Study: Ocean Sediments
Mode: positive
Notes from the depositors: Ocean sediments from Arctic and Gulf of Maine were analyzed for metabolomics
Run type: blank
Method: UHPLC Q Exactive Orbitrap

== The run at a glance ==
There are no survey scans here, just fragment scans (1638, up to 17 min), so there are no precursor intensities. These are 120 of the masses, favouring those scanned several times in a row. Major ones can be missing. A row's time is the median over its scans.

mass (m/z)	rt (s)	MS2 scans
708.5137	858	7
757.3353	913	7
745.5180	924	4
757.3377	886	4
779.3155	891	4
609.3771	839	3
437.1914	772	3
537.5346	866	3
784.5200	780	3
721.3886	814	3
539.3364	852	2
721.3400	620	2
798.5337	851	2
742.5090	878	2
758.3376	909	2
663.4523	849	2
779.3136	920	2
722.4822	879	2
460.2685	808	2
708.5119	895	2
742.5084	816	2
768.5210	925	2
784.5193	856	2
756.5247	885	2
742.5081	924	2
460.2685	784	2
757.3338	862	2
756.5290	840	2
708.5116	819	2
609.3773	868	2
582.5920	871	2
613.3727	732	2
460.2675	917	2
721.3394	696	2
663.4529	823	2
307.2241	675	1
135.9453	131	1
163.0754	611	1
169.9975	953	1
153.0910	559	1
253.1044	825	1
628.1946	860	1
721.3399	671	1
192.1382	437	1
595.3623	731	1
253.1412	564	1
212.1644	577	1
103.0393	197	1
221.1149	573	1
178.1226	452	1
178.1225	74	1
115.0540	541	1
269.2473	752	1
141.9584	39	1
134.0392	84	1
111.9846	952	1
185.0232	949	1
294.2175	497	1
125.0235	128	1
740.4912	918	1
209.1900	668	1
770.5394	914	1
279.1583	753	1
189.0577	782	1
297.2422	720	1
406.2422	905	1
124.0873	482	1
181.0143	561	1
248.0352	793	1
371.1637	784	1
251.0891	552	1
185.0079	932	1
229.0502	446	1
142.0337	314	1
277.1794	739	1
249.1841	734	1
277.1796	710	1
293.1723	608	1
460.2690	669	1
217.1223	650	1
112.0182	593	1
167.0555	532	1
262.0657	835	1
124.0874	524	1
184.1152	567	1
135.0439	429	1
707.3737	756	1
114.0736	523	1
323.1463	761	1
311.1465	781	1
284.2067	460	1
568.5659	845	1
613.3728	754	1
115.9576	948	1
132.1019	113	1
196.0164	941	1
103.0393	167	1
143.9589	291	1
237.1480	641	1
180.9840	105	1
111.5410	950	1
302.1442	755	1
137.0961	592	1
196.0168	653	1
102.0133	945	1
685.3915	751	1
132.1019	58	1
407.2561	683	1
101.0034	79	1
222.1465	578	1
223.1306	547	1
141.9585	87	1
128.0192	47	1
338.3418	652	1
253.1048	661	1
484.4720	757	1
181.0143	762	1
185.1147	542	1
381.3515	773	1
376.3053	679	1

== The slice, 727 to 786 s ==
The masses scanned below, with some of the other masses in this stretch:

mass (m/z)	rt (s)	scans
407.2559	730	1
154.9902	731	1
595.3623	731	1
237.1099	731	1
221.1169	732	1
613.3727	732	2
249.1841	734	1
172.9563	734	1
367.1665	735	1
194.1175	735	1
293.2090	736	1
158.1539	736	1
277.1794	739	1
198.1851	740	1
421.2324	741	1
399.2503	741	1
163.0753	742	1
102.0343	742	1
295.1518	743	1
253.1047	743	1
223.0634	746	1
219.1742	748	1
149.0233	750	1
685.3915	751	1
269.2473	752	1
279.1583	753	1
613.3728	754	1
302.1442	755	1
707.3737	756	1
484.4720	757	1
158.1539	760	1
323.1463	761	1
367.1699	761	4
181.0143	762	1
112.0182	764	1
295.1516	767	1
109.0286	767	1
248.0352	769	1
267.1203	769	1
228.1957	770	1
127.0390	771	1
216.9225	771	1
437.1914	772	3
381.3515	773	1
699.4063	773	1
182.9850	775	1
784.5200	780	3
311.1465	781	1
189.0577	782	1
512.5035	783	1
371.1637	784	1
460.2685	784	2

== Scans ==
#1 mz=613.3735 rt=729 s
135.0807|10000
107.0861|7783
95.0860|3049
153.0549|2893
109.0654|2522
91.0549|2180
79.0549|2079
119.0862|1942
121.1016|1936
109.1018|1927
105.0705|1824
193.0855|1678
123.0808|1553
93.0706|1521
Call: Tentative composition C36H53O8+.
Peak assignments: 79.0549 C6H7+; 91.0549 C7H7+; 93.0706 C7H9+; 95.0860 C7H11+; 105.0705 C8H9+; 107.0861 C8H11+; 109.0654 C7H9O+; 109.1018 C8H13+; 119.0862 C9H11+; 121.1016 C9H13+; 123.0808 C8H11O+; 135.0807 C9H11O+; 153.0549 C8H9O3+; 193.0855 C11H13O3+

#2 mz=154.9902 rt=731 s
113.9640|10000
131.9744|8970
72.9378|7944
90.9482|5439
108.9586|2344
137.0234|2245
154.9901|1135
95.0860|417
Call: Reads as inorganic or metal-containing ion.

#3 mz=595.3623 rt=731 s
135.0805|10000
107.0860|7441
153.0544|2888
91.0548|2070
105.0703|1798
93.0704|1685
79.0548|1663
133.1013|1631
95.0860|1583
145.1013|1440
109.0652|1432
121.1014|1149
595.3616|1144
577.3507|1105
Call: Tentative composition C36H51O7+. This ion alone may not settle the call.
Peak assignments: 79.0548 C6H7+; 91.0548 C7H7+; 93.0704 C7H9+; 95.0860 C7H11+; 105.0703 C8H9+; 107.0860 C8H11+; 109.0652 C7H9O+; 121.1014 C9H13+; 133.1013 C10H13+; 135.0805 C9H11O+; 145.1013 C11H13+; 153.0544 C8H9O3+; 595.3616 C36H51O7+ precursor

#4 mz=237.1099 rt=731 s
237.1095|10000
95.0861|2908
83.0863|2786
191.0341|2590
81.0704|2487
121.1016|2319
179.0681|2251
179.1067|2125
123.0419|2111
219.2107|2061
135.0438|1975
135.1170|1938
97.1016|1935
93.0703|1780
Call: Tentative composition C11H18NaO4+. The call may need more than this one scan.
Peak assignments: 81.0704 C6H9+; 83.0863 C6H11+; 93.0703 C7H9+; 95.0861 C7H11+; 97.1016 C7H13+; 121.1016 C9H13+; 123.0419 C5H8NaO2+; 135.0438 C8H7O2+; 135.1170 C10H15+; 179.0681 C8H12NaO3+; 179.1067 C11H15O2+; 237.1095 C11H18NaO4+ precursor

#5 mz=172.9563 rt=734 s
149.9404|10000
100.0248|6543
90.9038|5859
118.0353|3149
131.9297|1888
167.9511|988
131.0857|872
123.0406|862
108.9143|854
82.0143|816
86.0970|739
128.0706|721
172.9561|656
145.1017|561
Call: Reads as inorganic or metal-containing ion.

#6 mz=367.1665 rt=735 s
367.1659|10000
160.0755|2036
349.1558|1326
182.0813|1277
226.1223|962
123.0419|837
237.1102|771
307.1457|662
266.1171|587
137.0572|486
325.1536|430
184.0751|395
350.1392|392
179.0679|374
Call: Tentative composition C21H23N2O4+.
Peak assignments: 160.0755 C10H10NO+; 182.0813 C9H12NO3+; 226.1223 C15H16NO+; 307.1457 C19H19N2O2+; 349.1558 C21H21N2O3+; 350.1392 C21H20NO4+; 367.1659 C21H23N2O4+ precursor

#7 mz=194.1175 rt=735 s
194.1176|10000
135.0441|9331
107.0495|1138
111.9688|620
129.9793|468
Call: [M]+ of C11H16NO2; a weak lead is (4-carboxyphenyl)methyl-trimethylazanium, C[N+](C)(C)Cc1ccc(C(=O)O)cc1 or something close to it.
Peak assignments: 107.0495 C7H7O+; 135.0441 C8H7O2+; 194.1176 C11H16NO2+ precursor
Candidates for C11H16NO2 [M]+, with the chance of each: (4-carboxyphenyl)methyl-trimethylazanium, C[N+](C)(C)Cc1ccc(C(=O)O)cc1: 48%; (3-carboxyphenyl)methyl-trimethylazanium, C[N+](C)(C)Cc1cccc(C(=O)O)c1: 6%; something else: 46%

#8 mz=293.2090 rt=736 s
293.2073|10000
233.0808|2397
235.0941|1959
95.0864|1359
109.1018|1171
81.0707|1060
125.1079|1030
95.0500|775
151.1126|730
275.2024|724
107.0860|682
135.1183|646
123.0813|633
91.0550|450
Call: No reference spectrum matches. No confident formula. Fragments with one fitting formula: 109.1018 C8H13+.

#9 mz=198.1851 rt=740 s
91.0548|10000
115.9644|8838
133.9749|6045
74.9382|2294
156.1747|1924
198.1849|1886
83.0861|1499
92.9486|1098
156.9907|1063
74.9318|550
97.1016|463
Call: Tentative composition C12H24NO+. The call may need more than this one scan. Much of the strong signal is not assigned to this ion.

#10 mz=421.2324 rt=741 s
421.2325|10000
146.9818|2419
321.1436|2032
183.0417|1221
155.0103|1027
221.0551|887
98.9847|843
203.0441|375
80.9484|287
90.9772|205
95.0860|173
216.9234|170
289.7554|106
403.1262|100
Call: [M+Na]+ of C18H39O7P, probably Tri(butoxyethyl)phosphate, CCCCOCCOP(=O)(OCCOCCCC)OCCOCCCC. Likely class: Organic phosphoric acids and derivatives.
Peak assignments: 95.0860 C7H11+; 146.9818 C2H5NaO4P+; 203.0441 C6H13NaO4P+; 221.0551 C6H15NaO5P+; 321.1436 C12H27NaO6P+; 421.2325 C18H39NaO7P+ precursor
Candidates for C18H39O7P [M+Na]+, with the chance of each: Tri(butoxyethyl)phosphate, CCCCOCCOP(=O)(OCCOCCCC)OCCOCCCC: 84%; tris[2-(2-methylpropoxy)ethyl] phosphate, CC(C)COCCOP(=O)(OCCOCC(C)C)OCCOCC(C)C: 3%; something else: 13%

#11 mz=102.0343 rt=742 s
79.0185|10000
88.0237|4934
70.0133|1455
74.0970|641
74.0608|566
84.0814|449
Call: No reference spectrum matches. No confident formula.

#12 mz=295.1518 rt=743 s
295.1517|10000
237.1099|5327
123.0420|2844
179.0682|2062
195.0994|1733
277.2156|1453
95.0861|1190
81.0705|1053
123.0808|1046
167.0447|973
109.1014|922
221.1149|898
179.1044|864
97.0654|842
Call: Likely formula C14H24O5 ([M+Na]+, ion C14H24NaO5+).
Peak assignments: 81.0705 C6H9+; 95.0861 C7H11+; 97.0654 C6H9O+; 109.1014 C8H13+; 123.0420 C5H8NaO2+; 123.0808 C8H11O+; 179.0682 C8H12NaO3+; 179.1044 C9H16NaO2+; 195.0994 C9H16NaO3+; 221.1149 C11H18NaO3+; 237.1099 C11H18NaO4+; 295.1517 C14H24NaO5+ precursor

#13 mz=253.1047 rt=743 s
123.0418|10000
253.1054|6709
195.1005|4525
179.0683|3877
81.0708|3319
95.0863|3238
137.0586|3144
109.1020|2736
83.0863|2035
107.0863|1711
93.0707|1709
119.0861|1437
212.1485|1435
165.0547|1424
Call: Tentative composition C11H18NaO5+.
Peak assignments: 81.0708 C6H9+; 83.0863 C6H11+; 93.0707 C7H9+; 95.0863 C7H11+; 107.0863 C8H11+; 109.1020 C8H13+; 119.0861 C9H11+; 123.0418 C5H8NaO2+; 137.0586 C6H10NaO2+; 165.0547 C9H9O3+; 179.0683 C8H12NaO3+; 195.1005 C9H16NaO3+; 253.1054 C11H18NaO5+ precursor

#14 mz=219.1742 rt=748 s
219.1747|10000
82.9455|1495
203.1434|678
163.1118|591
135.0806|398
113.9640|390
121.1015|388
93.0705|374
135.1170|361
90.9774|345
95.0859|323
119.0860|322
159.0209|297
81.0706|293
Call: The ion is C15H23O+.
Peak assignments: 81.0706 C6H9+; 93.0705 C7H9+; 95.0859 C7H11+; 119.0860 C9H11+; 121.1015 C9H13+; 135.0806 C9H11O+; 135.1170 C10H15+; 163.1118 C11H15O+; 203.1434 C14H19O+; 219.1747 C15H23O+ precursor
Candidates for C15H22O [M+H]+, with the chance of each: Nootkatone, C=C(C)C1CCC2=CC(=O)CC(C)C2(C)C1: 11%; something else: 89%

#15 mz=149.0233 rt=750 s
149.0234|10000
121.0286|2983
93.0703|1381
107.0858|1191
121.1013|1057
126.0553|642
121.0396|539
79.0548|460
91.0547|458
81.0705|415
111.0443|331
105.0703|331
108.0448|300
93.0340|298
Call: The ion is C8H5O3+. Possibly formed in the source.

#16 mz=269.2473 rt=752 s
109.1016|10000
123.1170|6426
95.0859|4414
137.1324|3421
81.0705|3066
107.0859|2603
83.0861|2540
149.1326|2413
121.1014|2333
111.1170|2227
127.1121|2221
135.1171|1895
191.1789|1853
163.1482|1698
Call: Likely formula C17H32O2 ([M+H]+, ion C17H33O2+).
Peak assignments: 81.0705 C6H9+; 83.0861 C6H11+; 95.0859 C7H11+; 107.0859 C8H11+; 109.1016 C8H13+; 111.1170 C8H15+; 121.1014 C9H13+; 123.1170 C9H15+; 127.1121 C8H15O+; 135.1171 C10H15+; 137.1324 C10H17+

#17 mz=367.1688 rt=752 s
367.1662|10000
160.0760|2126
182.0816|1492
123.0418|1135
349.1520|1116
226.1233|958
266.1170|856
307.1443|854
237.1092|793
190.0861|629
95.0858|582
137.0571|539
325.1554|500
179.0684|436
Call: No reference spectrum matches. No confident formula. Fragments with one fitting formula: 95.0858 C7H11+.

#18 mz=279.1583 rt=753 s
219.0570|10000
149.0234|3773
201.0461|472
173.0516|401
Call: Likely formula C16H22O4 ([M+H]+, ion C16H23O4+).

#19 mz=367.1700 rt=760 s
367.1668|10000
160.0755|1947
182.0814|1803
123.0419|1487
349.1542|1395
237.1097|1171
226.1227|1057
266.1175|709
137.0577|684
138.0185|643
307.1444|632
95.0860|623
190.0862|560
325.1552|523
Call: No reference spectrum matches. No confident formula. Fragments with one fitting formula: 138.0185 C6H4NO3+, 95.0860 C7H11+.

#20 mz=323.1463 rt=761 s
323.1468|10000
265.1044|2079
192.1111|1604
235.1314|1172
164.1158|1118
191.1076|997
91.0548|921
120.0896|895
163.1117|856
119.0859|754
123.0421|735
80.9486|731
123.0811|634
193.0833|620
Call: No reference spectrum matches. No confident formula. Fragments with one fitting formula: 163.1117 C11H15O+, 123.0811 C8H11O+, 119.0859 C9H11+, 91.0548 C7H7+.

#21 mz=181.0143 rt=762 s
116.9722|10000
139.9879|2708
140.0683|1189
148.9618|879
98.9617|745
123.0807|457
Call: Reads as inorganic or metal-containing ion.

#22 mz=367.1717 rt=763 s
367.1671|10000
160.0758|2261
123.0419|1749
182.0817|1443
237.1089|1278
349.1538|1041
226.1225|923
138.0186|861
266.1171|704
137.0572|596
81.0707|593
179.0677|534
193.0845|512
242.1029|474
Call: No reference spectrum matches. No confident formula. Fragments with one fitting formula: 160.0758 C10H10NO+.

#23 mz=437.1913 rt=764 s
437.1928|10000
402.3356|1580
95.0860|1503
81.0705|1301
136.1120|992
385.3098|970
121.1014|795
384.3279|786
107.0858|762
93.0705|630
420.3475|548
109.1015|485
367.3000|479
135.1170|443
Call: Tentative composition C24H30NaO6+.
Peak assignments: 81.0705 C6H9+; 93.0705 C7H9+; 95.0860 C7H11+; 107.0858 C8H11+; 109.1015 C8H13+; 121.1014 C9H13+; 135.1170 C10H15+; 437.1928 C24H30NaO6+ precursor

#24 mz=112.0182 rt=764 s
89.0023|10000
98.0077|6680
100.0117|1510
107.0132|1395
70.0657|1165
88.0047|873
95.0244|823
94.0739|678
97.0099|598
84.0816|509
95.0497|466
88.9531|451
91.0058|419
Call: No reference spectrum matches. No confident formula.

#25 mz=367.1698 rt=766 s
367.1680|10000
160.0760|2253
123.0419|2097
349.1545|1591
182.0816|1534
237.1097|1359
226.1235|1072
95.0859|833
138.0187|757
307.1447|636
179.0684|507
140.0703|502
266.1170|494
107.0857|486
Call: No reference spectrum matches. No confident formula. Fragments with one fitting formula: 107.0857 C8H11+, 95.0859 C7H11+.

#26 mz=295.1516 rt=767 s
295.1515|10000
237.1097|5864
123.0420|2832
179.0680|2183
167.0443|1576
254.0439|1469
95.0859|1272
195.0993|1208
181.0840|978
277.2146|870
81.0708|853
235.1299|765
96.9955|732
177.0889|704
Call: Likely formula C14H24O5 ([M+Na]+, ion C14H24NaO5+).
Peak assignments: 81.0708 C6H9+; 95.0859 C7H11+; 123.0420 C5H8NaO2+; 177.0889 C9H14NaO2+; 179.0680 C8H12NaO3+; 181.0840 C8H14NaO3+; 195.0993 C9H16NaO3+; 237.1097 C11H18NaO4+; 295.1515 C14H24NaO5+ precursor

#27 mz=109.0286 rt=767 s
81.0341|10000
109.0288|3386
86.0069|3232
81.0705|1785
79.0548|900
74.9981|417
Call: The ion is C6H5O2+.
Peak assignments: 81.0341 C5H5O+; 109.0288 C6H5O2+ precursor

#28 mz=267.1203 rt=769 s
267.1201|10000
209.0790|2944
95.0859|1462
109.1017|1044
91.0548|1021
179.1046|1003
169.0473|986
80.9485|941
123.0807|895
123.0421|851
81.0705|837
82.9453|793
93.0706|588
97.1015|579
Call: Tentative composition C12H20NaO5+. The call may need more than this one scan.
Peak assignments: 81.0705 C6H9+; 91.0548 C7H7+; 93.0706 C7H9+; 95.0859 C7H11+; 97.1015 C7H13+; 109.1017 C8H13+; 123.0421 C5H8NaO2+; 123.0807 C8H11O+; 169.0473 C6H10NaO4+; 179.1046 C9H16NaO2+; 209.0790 C9H14NaO4+; 267.1201 C12H20NaO5+ precursor

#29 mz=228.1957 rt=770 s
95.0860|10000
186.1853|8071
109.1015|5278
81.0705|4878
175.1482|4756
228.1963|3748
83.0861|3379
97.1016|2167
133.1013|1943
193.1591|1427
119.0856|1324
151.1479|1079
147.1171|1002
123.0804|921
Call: The ion is C13H26NO2+.
Peak assignments: 81.0705 C6H9+; 83.0861 C6H11+; 95.0860 C7H11+; 97.1016 C7H13+; 109.1015 C8H13+; 119.0856 C9H11+; 123.0804 C8H11O+; 133.1013 C10H13+; 147.1171 C11H15+; 151.1479 C11H19+; 175.1482 C13H19+; 186.1853 C11H24NO+; 193.1591 C13H21O+; 228.1963 C13H26NO2+ precursor

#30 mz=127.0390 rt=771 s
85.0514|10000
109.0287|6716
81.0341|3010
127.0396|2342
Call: The ion is C6H7O3+.

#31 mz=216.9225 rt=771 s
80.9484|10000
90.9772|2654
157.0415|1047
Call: Probably not a sample metabolite as such: salt cluster ion, C2O2ClF3Na3+.

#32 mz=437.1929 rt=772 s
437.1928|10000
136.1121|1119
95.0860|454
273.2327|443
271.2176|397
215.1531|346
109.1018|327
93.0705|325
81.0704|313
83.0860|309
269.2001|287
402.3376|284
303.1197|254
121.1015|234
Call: Tentative composition C24H30NaO6+. A better scan would help confirm this.

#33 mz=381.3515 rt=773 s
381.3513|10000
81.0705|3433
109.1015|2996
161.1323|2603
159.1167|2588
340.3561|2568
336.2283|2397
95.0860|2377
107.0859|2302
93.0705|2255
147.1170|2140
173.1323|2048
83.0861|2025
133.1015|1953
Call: The ion is C28H45+. Likely class: Steroids and steroid derivatives.
Peak assignments: 81.0705 C6H9+; 83.0861 C6H11+; 93.0705 C7H9+; 95.0860 C7H11+; 107.0859 C8H11+; 109.1015 C8H13+; 133.1015 C10H13+; 147.1170 C11H15+; 159.1167 C12H15+; 161.1323 C12H17+; 173.1323 C13H17+; 381.3513 C28H45+ precursor
Candidates for C28H46O [M+H-H2O]+, with the chance of each: 24-Methylenecholesterol, C=C(CCC(C)C1CCC2C3CC=C4CC(O)CCC4(C)C3CCC12C)C(C)C: 12%; something else: 88%

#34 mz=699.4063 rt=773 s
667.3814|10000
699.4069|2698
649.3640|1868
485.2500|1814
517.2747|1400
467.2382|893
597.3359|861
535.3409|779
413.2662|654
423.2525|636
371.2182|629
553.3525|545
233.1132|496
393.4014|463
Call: Likely formula C38H60O10 ([M+Na]+, ion C38H60NaO10+).
Peak assignments: 413.2662 C24H38NaO4+; 423.2525 C25H36NaO4+; 535.3409 C32H48NaO5+; 667.3814 C37H56NaO9+; 699.4069 C38H60NaO10+ precursor

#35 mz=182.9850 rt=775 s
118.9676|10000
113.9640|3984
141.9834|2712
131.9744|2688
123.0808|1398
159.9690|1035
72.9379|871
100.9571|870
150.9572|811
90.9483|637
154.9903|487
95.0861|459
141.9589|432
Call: Reads as inorganic or metal-containing ion.

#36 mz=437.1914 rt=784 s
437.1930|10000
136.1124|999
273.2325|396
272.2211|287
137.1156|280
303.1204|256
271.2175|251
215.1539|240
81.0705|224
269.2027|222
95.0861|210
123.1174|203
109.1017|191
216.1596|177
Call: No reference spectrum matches. Ranked ion formulas (unconfirmed): C21H29N2O8+ 0.25. Fragments with one fitting formula: 136.1124 C9H14N+, 123.1174 C9H15+, 109.1017 C8H13+, 95.0861 C7H11+, 81.0705 C6H9+.

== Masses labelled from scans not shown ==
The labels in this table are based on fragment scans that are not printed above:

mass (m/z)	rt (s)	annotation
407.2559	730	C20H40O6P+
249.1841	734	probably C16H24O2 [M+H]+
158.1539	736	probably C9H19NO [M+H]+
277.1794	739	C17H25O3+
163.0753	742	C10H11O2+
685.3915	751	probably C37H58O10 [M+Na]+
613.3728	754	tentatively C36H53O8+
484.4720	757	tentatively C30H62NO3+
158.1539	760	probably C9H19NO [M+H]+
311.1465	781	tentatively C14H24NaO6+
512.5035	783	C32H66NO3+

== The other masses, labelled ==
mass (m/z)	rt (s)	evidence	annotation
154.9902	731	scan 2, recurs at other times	probably an inorganic or metal-containing ion (perhaps background, or a peak's tail)
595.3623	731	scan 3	tentatively C36H51O7+
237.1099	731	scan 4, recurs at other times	tentatively C11H18NaO4+ (perhaps background, or a peak's tail)
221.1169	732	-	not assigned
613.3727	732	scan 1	tentatively C36H53O8+
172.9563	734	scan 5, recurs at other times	probably an inorganic or metal-containing ion (perhaps background, or a peak's tail)
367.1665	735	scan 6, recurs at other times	tentatively C21H23N2O4+ (perhaps background, or a peak's tail)
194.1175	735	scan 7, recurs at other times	tentatively (4-carboxyphenyl)methyl-trimethylazanium or an isomer, C11H16NO2 [M]+, usually a lab contaminant (perhaps background, or a peak's tail)
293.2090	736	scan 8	not assigned
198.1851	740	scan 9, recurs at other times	tentatively C12H24NO+ (the spectrum may be mixed) (perhaps background, or a peak's tail)
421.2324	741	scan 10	likely Tri(butoxyethyl)phosphate, C18H39O7P [M+Na]+, usually a lab contaminant
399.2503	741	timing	probably [M+H]+ of the molecule that gives 421.2324 (likely Tri(butoxyethyl)phosphate), usually a lab contaminant
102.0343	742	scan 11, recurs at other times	not assigned (perhaps background, or a peak's tail)
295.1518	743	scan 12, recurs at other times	probably C14H24O5 [M+Na]+ (perhaps background, or a peak's tail)
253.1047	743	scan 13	tentatively C11H18NaO5+
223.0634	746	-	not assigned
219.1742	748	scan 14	C15H23O+
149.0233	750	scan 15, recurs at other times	probably C8H5O3+ (perhaps background, or a peak's tail)
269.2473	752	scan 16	probably C17H32O2 [M+H]+
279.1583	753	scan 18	probably C16H22O4 [M+H]+
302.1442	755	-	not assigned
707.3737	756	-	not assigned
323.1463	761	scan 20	not assigned
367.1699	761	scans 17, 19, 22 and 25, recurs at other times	not assigned (perhaps background, or a peak's tail)
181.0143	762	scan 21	probably an inorganic or metal-containing ion
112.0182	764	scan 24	not assigned
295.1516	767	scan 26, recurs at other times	probably C14H24O5 [M+Na]+ (perhaps background, or a peak's tail)
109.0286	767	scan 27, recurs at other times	C6H5O2+ (perhaps background, or a peak's tail)
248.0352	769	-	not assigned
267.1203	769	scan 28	tentatively C12H20NaO5+
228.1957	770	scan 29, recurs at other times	C13H26NO2+ (perhaps background, or a peak's tail)
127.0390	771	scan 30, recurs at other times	probably C6H7O3+ (perhaps background, or a peak's tail)
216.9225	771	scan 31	probably a salt cluster ion
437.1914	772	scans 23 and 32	tentatively C24H30NaO6+
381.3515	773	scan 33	C28H45+
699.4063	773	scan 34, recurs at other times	probably C38H60O10 [M+Na]+ (perhaps background, or a peak's tail)
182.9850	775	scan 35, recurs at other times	probably an inorganic or metal-containing ion (perhaps background, or a peak's tail)
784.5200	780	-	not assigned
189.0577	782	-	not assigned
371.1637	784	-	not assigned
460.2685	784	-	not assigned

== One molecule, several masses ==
- At 741 s, 2 masses probably come from one molecule, likely Tri(butoxyethyl)phosphate (C18H39O7P), usually a lab contaminant: 421.2324 [M+Na]+ and 399.2503 [M+H]+.